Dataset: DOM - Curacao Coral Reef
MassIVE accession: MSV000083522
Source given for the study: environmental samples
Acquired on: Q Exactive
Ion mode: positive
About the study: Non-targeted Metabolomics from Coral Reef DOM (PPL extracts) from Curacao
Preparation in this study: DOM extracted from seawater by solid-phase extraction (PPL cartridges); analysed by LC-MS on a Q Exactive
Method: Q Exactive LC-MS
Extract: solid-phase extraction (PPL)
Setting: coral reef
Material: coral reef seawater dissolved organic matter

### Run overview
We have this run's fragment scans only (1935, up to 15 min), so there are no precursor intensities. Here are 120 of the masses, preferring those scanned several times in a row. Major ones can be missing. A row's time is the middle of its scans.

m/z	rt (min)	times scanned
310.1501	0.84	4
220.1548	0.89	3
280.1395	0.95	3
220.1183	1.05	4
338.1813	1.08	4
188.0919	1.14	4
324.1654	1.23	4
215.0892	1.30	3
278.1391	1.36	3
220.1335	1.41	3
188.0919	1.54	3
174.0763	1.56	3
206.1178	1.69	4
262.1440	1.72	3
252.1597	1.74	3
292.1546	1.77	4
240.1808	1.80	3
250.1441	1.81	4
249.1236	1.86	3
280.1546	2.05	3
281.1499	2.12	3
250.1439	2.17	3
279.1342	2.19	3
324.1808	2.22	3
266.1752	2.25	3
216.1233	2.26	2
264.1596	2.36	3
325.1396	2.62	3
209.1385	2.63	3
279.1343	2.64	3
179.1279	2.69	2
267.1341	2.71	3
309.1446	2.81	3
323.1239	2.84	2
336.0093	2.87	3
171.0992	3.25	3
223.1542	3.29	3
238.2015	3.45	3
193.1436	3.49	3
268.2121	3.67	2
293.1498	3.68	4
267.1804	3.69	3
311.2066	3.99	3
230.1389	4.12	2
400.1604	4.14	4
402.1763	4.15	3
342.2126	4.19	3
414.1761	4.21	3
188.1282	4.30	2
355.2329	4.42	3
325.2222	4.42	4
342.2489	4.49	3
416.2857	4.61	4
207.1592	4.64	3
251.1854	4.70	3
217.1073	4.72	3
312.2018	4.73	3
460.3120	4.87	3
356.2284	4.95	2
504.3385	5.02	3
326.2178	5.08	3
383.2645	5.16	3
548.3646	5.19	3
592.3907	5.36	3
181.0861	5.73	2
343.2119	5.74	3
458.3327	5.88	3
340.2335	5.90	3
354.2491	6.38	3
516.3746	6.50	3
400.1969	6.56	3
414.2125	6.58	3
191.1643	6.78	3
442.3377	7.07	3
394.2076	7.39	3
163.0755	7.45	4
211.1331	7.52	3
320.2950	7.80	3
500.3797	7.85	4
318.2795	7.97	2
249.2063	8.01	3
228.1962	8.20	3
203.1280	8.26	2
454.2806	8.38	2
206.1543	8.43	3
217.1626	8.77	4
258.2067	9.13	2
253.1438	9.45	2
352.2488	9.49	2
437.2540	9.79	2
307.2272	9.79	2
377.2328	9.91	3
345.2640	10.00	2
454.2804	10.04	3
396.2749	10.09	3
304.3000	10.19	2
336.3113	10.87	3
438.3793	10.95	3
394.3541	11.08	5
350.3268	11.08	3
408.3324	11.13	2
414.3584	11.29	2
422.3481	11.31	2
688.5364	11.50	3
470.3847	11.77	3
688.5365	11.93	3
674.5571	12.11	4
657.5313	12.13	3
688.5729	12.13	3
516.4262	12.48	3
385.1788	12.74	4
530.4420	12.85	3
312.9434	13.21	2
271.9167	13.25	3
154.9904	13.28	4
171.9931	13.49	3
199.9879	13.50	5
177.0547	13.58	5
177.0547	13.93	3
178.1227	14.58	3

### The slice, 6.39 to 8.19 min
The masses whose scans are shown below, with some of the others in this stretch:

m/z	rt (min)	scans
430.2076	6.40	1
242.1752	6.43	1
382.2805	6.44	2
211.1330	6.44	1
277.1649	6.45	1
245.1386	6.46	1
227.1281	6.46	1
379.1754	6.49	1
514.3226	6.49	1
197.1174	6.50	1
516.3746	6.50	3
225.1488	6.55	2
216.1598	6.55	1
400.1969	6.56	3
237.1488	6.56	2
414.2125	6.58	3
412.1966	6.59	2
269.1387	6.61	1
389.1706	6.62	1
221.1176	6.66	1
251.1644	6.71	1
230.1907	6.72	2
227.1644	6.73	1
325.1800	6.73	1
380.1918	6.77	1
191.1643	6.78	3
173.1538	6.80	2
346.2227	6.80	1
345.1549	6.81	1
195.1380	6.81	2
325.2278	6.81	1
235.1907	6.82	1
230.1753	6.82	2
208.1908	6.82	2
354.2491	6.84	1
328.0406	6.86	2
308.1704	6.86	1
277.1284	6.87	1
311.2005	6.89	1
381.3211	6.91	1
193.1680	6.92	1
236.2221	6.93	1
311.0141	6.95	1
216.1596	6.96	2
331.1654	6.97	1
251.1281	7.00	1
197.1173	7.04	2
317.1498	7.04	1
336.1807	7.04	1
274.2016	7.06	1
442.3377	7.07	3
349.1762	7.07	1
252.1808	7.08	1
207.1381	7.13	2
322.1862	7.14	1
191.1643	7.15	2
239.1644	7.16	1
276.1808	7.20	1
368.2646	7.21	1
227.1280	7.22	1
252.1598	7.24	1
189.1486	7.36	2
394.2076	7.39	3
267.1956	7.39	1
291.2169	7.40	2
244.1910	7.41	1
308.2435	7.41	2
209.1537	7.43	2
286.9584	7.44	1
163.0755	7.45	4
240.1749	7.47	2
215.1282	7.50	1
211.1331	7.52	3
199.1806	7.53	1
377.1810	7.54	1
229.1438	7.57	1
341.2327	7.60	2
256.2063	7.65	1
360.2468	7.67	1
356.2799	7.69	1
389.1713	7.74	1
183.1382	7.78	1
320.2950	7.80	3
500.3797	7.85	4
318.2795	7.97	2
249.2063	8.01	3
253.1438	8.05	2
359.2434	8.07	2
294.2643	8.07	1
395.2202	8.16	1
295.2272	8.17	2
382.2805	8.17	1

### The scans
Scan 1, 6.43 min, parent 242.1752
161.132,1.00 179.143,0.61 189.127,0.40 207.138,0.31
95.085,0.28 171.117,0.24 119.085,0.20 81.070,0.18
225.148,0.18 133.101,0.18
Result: The ion is C13H24NO3+.
Peak formulas, by exact mass:
  81.070 C6H9+
  95.085 C7H11+
  119.085 C9H11+
  133.101 C10H13+
  161.132 C12H17+
  171.117 C13H15+
  179.143 C12H19O+
  189.127 C13H17O+
  207.138 C13H19O2+
  225.148 C13H21O3+

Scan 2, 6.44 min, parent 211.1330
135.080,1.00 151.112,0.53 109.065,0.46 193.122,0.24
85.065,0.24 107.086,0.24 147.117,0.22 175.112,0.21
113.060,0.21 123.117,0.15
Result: C12H19O3+; most likely C12H18O3 as [M+H]+. No structure assigned.
Peak formulas, by exact mass:
  85.065 C5H9O+
  107.086 C8H11+
  109.065 C7H9O+
  113.060 C6H9O2+
  123.117 C9H15+
  135.080 C9H11O+
  147.117 C11H15+
  151.112 C10H15O+
  175.112 C12H15O+
  193.122 C12H17O2+

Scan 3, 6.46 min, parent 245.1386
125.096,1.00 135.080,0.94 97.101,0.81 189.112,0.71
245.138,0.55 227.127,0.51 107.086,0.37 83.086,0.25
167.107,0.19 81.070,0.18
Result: The ion is C12H21O5+.
Peak formulas, by exact mass:
  81.070 C6H9+
  83.086 C6H11+
  97.101 C7H13+
  107.086 C8H11+
  125.096 C8H13O+
  135.080 C9H11O+
  167.107 C10H15O2+
  189.112 C9H17O4+
  227.127 C12H19O4+
  245.138 C12H21O5+ (precursor)

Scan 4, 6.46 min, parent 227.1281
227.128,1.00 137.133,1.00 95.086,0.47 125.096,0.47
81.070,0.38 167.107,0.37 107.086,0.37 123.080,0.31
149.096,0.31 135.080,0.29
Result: The ion is C12H19O4+.
Peak formulas, by exact mass:
  81.070 C6H9+
  95.086 C7H11+
  107.086 C8H11+
  123.080 C8H11O+
  125.096 C8H13O+
  135.080 C9H11O+
  137.133 C10H17+
  149.096 C10H13O+
  167.107 C10H15O2+
  227.128 C12H19O4+ (precursor)

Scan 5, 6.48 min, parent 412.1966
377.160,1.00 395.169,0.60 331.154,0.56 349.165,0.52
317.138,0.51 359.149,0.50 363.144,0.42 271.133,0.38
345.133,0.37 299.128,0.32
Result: The ion is C20H30NO8+. Another ion of the same compound would help confirm this.
Peak formulas, by exact mass:
  271.133 C17H19O3+
  299.128 C18H19O4+
  317.138 C18H21O5+
  331.154 C19H23O5+
  345.133 C19H21O6+
  349.165 C19H25O6+
  359.149 C20H23O6+
  363.144 C19H23O7+
  377.160 C20H25O7+
  395.169 C20H27O8+

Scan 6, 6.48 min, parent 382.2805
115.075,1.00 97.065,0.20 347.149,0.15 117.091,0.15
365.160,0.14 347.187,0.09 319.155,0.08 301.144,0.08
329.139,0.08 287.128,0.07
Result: C18H40NO7+; most likely C18H36O7 as [M+NH4]+. No structure assigned.
Peak formulas, by exact mass:
  97.065 C6H9O+
  115.075 C6H11O2+
  117.091 C6H13O2+

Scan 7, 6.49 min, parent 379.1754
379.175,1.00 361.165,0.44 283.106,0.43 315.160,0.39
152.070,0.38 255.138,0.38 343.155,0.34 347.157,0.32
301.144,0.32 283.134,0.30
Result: C20H27O7+; most likely C20H26O7 as [M+H]+. No structure assigned.
Peak formulas, by exact mass:
  255.138 C17H19O2+
  283.134 C18H19O3+
  301.144 C18H21O4+
  315.160 C19H23O4+
  343.155 C20H23O5+
  361.165 C20H25O6+
  379.175 C20H27O7+ (precursor)

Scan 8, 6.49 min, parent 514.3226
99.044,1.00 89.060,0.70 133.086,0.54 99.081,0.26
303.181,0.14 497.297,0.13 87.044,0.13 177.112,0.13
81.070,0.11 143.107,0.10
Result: C23H48NO11+; most likely C23H44O11 as [M+NH4]+. No structure assigned.
Peak formulas, by exact mass:
  81.070 C6H9+
  87.044 C4H7O2+
  89.060 C4H9O2+
  99.044 C5H7O2+
  99.081 C6H11O+
  133.086 C6H13O3+
  143.107 C8H15O2+
  177.112 C8H17O4+
  497.297 C23H45O11+

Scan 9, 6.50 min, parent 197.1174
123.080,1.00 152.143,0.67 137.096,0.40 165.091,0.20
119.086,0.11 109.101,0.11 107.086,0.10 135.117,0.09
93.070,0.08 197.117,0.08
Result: The ion is C11H17O3+.
Peak formulas, by exact mass:
  93.070 C7H9+
  107.086 C8H11+
  109.101 C8H13+
  119.086 C9H11+
  123.080 C8H11O+
  135.117 C10H15+
  137.096 C9H13O+
  165.091 C10H13O2+
  197.117 C11H17O3+ (precursor)

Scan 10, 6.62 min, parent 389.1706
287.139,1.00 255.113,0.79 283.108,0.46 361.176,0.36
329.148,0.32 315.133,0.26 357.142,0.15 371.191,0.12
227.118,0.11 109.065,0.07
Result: C20H25N2O6+; most likely C20H24N2O6 as [M+H]+. No structure assigned.
Peak formulas, by exact mass:
  109.065 C7H9O+
  227.118 C14H15N2O+
  255.113 C15H15N2O2+
  283.108 C16H15N2O3+
  287.139 C16H19N2O3+
  361.176 C19H25N2O5+

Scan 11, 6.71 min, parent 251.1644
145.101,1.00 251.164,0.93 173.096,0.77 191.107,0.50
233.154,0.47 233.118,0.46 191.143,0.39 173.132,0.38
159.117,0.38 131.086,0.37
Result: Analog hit: a known compound | CC(C(=O)O)=C1CCC2(C)CCC(=O)C(C)C2C1=O | [M+H]+ | delta -13.9793 | +H2 -O. (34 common, 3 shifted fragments) That gives C15H22O3 ([M+H]+). Treat the relationship as a lead only.
Peak formulas, by exact mass:
  131.086 C10H11+
  145.101 C11H13+
  159.117 C12H15+
  173.096 C12H13O+
  173.132 C13H17+
  191.107 C12H15O2+
  191.143 C13H19O+
  233.154 C15H21O2+
  251.164 C15H23O3+ (precursor)

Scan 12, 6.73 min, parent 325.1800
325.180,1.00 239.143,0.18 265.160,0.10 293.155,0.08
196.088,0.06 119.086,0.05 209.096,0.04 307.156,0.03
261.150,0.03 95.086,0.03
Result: The ion is C21H25O3+.
Peak formulas, by exact mass:
  95.086 C7H11+
  119.086 C9H11+
  196.088 C14H12O+•
  209.096 C15H13O+
  239.143 C17H19O+
  261.150 C16H21O3+
  325.180 C21H25O3+ (precursor)

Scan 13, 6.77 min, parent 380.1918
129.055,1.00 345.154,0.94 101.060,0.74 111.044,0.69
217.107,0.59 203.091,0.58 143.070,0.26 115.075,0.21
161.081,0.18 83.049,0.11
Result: C16H30NO9+; most likely C16H26O9 as [M+NH4]+. No structure assigned. Class: Glycerolipids.
Peak formulas, by exact mass:
  83.049 C5H7O+
  101.060 C5H9O2+
  111.044 C6H7O2+
  115.075 C6H11O2+
  129.055 C6H9O3+
  143.070 C7H11O3+
  161.081 C7H13O4+
  203.091 C9H15O5+
  217.107 C10H17O5+
  345.154 C16H25O8+

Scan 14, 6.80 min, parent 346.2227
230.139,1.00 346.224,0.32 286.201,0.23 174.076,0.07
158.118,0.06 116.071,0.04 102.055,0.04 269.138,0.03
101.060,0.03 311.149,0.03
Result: Ion formula probably C17H32NO6+. The call may need more than this one scan.
Chance of each structure for C17H31NO6 [M+H]+:
  0.23 CC(O)C(NC(=O)CCCCCCCCCCCC(=O)O)C(=O)O
  0.04 COC(=O)CCCCCCCCCCC(=O)NC(C(=O)O)C(C)O
  0.73 not listed
Peak formulas, by exact mass:
  116.071 C5H10NO2+
  158.118 C8H16NO2+
  174.076 C7H12NO4+
  230.139 C11H20NO4+
  286.201 C15H28NO4+
  346.224 C17H32NO6+ (precursor)

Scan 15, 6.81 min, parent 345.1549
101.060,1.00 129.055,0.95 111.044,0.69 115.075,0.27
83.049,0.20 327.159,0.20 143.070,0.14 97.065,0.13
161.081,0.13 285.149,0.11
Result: Appears at about the same time as scan 13, and together they fit one molecule, C16H26O9, as [M+NH4]+ there and [M+H-H2O]+ here. So this ion is probably C16H25O8+.
Peak formulas, by exact mass:
  83.049 C5H7O+
  97.065 C6H9O+
  101.060 C5H9O2+
  111.044 C6H7O2+
  115.075 C6H11O2+
  129.055 C6H9O3+
  143.070 C7H11O3+
  161.081 C7H13O4+

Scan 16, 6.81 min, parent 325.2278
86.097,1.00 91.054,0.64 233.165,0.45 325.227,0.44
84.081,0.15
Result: Denatonium, C21H29N2O, [M]+, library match (level 2). SMILES CC[N+](CC)(CC(=O)Nc1c(C)cccc1C)Cc1ccccc1. Class: Organic acids and derivatives / Carboxylic acids and derivatives.
Peak formulas, by exact mass:
  84.081 C5H10N+
  86.097 C5H12N+
  91.054 C7H7+ benzyl/tropylium
  233.165 C14H21N2O+
  325.227 C21H29N2O+ (precursor)

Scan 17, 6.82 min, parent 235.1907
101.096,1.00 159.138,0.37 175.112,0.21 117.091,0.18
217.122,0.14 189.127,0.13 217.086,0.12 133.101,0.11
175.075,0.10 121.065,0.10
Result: C12H27O4+; most likely C12H26O4 as [M+H]+. No structure assigned. Class: Organooxygen compounds.
Peak formulas, by exact mass:
  101.096 C6H13O+
  117.091 C6H13O2+
  133.101 C10H13+
  159.138 C9H19O2+

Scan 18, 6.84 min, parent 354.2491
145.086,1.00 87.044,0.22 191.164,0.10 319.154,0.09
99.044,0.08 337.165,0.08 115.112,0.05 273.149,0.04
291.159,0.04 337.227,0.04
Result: C16H36NO7+; most likely C16H32O7 as [M+NH4]+. No structure assigned.
Peak formulas, by exact mass:
  87.044 C4H7O2+
  99.044 C5H7O2+
  115.112 C7H15O+
  145.086 C7H13O3+
  191.164 C10H23O3+

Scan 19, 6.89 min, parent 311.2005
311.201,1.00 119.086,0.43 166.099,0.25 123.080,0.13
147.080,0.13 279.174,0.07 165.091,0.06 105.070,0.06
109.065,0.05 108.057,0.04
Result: Ion formula probably C21H27O2+.
Peak formulas, by exact mass:
  105.070 C8H9+
  109.065 C7H9O+
  119.086 C9H11+
  123.080 C8H11O+
  147.080 C10H11O+
  165.091 C10H13O2+
  166.099 C10H14O2+•
  279.174 C20H23O+
  311.201 C21H27O2+ (precursor)

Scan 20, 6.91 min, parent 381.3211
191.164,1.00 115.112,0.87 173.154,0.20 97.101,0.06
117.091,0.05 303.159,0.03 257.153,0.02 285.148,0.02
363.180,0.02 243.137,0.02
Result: The ion is C20H45O6+. Class: Organooxygen compounds.
Peak formulas, by exact mass:
  97.101 C7H13+
  115.112 C7H15O+
  117.091 C6H13O2+
  173.154 C10H21O2+
  191.164 C10H23O3+

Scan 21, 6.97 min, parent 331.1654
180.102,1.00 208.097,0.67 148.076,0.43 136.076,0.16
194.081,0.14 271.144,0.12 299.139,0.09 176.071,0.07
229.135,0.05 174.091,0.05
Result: The ion is C18H23N2O4+.
Peak formulas, by exact mass:
  136.076 C8H10NO+
  148.076 C9H10NO+
  174.091 C11H12NO+
  176.071 C10H10NO2+
  180.102 C10H14NO2+
  194.081 C10H12NO3+
  208.097 C11H14NO3+
  271.144 C16H19N2O2+
  299.139 C17H19N2O3+

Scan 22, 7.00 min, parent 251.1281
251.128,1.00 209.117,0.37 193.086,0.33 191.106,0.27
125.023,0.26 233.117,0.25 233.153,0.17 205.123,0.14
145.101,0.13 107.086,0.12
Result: The ion is C14H19O4+.
Peak formulas, by exact mass:
  107.086 C8H11+
  125.023 C6H5O3+
  145.101 C11H13+
  191.106 C12H15O2+
  193.086 C11H13O3+
  205.123 C13H17O2+
  209.117 C12H17O3+
  233.117 C14H17O3+
  251.128 C14H19O4+ (precursor)

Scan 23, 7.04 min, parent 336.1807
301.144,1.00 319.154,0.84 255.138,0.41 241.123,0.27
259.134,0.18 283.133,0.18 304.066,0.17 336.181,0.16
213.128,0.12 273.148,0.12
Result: The ion is C18H26NO5+.
Peak formulas, by exact mass:
  213.128 C15H17O+
  241.123 C16H17O2+
  255.138 C17H19O2+
  273.148 C17H21O3+
  283.133 C18H19O3+
  301.144 C18H21O4+
  319.154 C18H23O5+
  336.181 C18H26NO5+ (precursor)

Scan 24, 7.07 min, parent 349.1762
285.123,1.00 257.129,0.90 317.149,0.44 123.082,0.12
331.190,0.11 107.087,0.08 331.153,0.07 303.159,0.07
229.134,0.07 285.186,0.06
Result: C18H25N2O5+; most likely C18H24N2O5 as [M+H]+. No structure assigned.
Peak formulas, by exact mass:
  229.134 C14H17N2O+
  257.129 C15H17N2O2+
  285.123 C16H17N2O3+
  317.149 C17H21N2O4+

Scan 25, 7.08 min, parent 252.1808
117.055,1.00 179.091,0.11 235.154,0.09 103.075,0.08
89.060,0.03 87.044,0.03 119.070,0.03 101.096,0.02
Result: The ion is C11H26NO5+.
Peak formulas, by exact mass:
  103.075 C5H11O2+
  117.055 C5H9O3+
  179.091 C7H15O5+
  235.154 C11H23O5+

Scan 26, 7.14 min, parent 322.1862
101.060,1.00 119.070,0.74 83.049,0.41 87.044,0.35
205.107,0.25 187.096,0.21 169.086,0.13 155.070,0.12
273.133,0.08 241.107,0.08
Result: C14H28NO7+; most likely C14H24O7 as [M+NH4]+. No structure assigned.
Chance of each structure for C14H24O7 [M+NH4]+:
  0.14 COC(=O)CC(C)OC(=O)CC(C)OC(=O)CC(C)OC
  0.86 not listed
Peak formulas, by exact mass:
  83.049 C5H7O+
  87.044 C4H7O2+
  101.060 C5H9O2+
  119.070 C5H11O3+
  155.070 C8H11O3+
  169.086 C9H13O3+
  187.096 C9H15O4+
  205.107 C9H17O5+
  241.107 C12H17O5+
  273.133 C13H21O6+

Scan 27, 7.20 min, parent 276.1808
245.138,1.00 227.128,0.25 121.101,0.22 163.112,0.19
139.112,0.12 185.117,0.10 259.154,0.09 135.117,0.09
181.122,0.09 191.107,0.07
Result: The ion is C13H26NO5+.
Peak formulas, by exact mass:
  121.101 C9H13+
  135.117 C10H15+
  139.112 C9H15O+
  163.112 C11H15O+
  181.122 C11H17O2+
  185.117 C10H17O3+
  191.107 C12H15O2+
  227.128 C12H19O4+
  245.138 C12H21O5+
  259.154 C13H23O5+

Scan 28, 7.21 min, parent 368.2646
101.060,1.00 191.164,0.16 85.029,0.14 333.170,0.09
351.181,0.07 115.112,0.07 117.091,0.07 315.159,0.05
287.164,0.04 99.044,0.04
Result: C17H38NO7+; most likely C17H34O7 as [M+NH4]+. No structure assigned.
Peak formulas, by exact mass:
  85.029 C4H5O2+
  101.060 C5H9O2+
  115.112 C7H15O+
  117.091 C6H13O2+
  191.164 C10H23O3+

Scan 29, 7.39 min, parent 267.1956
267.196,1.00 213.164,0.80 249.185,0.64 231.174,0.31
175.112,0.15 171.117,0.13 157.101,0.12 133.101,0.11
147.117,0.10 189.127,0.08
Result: C16H27O3+; most likely C16H26O3 as [M+H]+. No structure assigned.
Peak formulas, by exact mass:
  133.101 C10H13+
  147.117 C11H15+
  171.117 C13H15+
  189.127 C13H17O+
  213.164 C16H21+
  231.174 C16H23O+
  249.185 C16H25O2+
  267.196 C16H27O3+ (precursor)

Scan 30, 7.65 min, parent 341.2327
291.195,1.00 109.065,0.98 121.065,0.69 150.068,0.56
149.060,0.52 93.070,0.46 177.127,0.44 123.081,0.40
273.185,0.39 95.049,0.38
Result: C19H33O5+; most likely C19H32O5 as [M+H]+. No structure assigned.
Peak formulas, by exact mass:
  93.070 C7H9+
  95.049 C6H7O+
  109.065 C7H9O+
  121.065 C8H9O+
  123.081 C8H11O+
  149.060 C9H9O2+
  150.068 C9H10O2+•
  177.127 C12H17O+
  273.185 C18H25O2+
  291.195 C18H27O3+

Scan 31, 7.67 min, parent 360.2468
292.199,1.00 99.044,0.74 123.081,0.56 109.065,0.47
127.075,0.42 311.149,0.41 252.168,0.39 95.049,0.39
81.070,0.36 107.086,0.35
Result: Ion formula probably C19H35O6+. What was isolated is the M+1 isotope of that ion.

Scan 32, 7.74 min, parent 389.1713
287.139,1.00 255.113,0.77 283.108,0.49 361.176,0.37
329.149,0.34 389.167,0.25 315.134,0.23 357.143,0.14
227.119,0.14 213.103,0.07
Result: C20H25N2O6+; most likely C20H24N2O6 as [M+H]+. No structure assigned.
Peak formulas, by exact mass:
  213.103 C13H13N2O+
  255.113 C15H15N2O2+
  283.108 C16H15N2O3+
  287.139 C16H19N2O3+
  315.134 C17H19N2O4+
  329.149 C18H21N2O4+
  361.176 C19H25N2O5+
  389.167 C20H25N2O6+ (precursor)

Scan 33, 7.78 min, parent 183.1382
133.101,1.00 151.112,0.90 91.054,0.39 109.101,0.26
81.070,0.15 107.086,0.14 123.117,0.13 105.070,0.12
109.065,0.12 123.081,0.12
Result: C11H19O2+; most likely C11H18O2 as [M+H]+. No structure assigned.
Peak formulas, by exact mass:
  81.070 C6H9+
  91.054 C7H7+
  105.070 C8H9+
  107.086 C8H11+
  109.065 C7H9O+
  109.101 C8H13+
  123.081 C8H11O+
  123.117 C9H15+
  133.101 C10H13+
  151.112 C10H15O+

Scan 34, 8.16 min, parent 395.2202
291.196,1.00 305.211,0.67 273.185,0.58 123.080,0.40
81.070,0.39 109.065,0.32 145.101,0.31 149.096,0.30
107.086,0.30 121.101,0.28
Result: Low-mass fragments fit 149.096 C10H13O+, 145.101 C11H13+, 123.080 C8H11O+, 121.101 C9H13+, 109.065 C7H9O+, 107.086 C8H11+, 81.070 C6H9+. No confident formula. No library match.

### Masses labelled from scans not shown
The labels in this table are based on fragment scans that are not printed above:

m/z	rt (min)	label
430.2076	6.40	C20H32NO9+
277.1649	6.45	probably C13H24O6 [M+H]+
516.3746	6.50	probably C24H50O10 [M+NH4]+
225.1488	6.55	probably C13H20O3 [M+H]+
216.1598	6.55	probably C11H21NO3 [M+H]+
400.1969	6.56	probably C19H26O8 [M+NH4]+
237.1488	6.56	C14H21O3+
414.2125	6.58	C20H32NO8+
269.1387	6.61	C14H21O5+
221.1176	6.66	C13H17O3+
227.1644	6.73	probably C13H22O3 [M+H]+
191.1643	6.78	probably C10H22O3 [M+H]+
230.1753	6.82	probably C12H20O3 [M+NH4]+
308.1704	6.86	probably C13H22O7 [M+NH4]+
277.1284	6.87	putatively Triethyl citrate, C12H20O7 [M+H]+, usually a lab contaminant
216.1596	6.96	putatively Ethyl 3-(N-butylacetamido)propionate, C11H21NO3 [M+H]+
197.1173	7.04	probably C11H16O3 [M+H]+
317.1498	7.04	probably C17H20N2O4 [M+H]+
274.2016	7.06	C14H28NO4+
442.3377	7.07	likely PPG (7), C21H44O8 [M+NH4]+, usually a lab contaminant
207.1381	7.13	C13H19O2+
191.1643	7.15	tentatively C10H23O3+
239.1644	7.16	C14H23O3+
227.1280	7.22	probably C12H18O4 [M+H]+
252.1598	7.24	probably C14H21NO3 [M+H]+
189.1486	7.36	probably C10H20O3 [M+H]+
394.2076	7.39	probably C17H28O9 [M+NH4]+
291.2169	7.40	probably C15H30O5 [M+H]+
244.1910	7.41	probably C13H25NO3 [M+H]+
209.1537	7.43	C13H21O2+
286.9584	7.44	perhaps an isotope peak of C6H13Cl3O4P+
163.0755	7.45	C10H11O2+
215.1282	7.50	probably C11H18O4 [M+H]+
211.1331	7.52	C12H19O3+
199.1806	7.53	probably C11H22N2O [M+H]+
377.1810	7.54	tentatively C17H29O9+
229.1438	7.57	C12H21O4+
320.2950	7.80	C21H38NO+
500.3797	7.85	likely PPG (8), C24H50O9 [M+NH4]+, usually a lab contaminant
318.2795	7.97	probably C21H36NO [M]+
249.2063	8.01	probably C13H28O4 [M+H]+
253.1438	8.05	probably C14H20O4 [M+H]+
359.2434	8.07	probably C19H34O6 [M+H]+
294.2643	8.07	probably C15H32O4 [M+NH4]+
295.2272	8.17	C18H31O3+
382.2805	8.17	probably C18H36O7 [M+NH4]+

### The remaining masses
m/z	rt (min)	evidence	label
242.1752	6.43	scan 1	C13H24NO3+
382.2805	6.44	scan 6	probably C18H36O7 [M+NH4]+
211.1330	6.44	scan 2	probably C12H18O3 [M+H]+
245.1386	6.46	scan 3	C12H21O5+
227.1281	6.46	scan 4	C12H19O4+
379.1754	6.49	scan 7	probably C20H26O7 [M+H]+
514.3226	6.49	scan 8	probably C23H44O11 [M+NH4]+
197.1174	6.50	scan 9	C11H17O3+
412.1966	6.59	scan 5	probably C20H30NO8+
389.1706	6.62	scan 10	probably C20H24N2O6 [M+H]+
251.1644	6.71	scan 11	probably C15H22O3 [M+H]+
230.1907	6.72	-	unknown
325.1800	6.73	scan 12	C21H25O3+
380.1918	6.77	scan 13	probably C16H26O9 [M+NH4]+
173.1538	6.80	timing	probably [M+H-H2O]+ of the molecule that gives 191.1643 (C10H22O3)
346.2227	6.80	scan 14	tentatively C17H32NO6+
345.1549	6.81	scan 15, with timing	probably [M+H-H2O]+ of the molecule that gives 380.1918 (C16H26O9)
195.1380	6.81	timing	probably [M+H-H2O]+ of the molecule that gives 230.1753 (C12H20O3)
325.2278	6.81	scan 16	putatively Denatonium, C21H29N2O [M]+, usually a lab contaminant
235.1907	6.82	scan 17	probably C12H26O4 [M+H]+
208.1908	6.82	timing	probably [M+NH4]+ of the molecule that gives 191.1643 (C10H22O3)
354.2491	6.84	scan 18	probably C16H32O7 [M+NH4]+
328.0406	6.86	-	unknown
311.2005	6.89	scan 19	tentatively C21H27O2+
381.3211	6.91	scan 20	C20H45O6+
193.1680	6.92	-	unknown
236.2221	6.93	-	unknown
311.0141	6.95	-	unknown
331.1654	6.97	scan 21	C18H23N2O4+
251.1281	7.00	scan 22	C14H19O4+
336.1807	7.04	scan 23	C18H26NO5+
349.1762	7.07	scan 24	probably C18H24N2O5 [M+H]+
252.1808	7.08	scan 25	C11H26NO5+
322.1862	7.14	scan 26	probably C14H24O7 [M+NH4]+
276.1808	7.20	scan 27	C13H26NO5+
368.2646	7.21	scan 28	probably C17H34O7 [M+NH4]+
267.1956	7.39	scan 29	probably C16H26O3 [M+H]+
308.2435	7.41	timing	probably [M+NH4]+ of the molecule that gives 291.2169 (C15H30O5)
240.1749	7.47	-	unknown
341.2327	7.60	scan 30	probably C19H32O5 [M+H]+
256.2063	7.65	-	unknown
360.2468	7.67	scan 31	perhaps an isotope peak of C19H35O6+
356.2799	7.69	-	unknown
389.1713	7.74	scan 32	probably C20H24N2O6 [M+H]+
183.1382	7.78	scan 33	probably C11H18O2 [M+H]+
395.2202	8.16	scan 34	unknown

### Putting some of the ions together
- At 6.77 min, 2 masses probably come from one molecule, C16H26O9: 380.1918 [M+NH4]+ and 345.1549 [M+H-H2O]+.
- At 6.78 min, 3 masses probably come from one molecule, C10H22O3: 191.1643 [M+H]+, 208.1908 [M+NH4]+ and 173.1538 [M+H-H2O]+.
- At 6.82 min, 2 masses probably come from one molecule, C12H20O3: 230.1753 [M+NH4]+ and 195.1380 [M+H-H2O]+.
- At 7.40 min, 2 masses probably come from one molecule, C15H30O5: 291.2169 [M+H]+ and 308.2435 [M+NH4]+.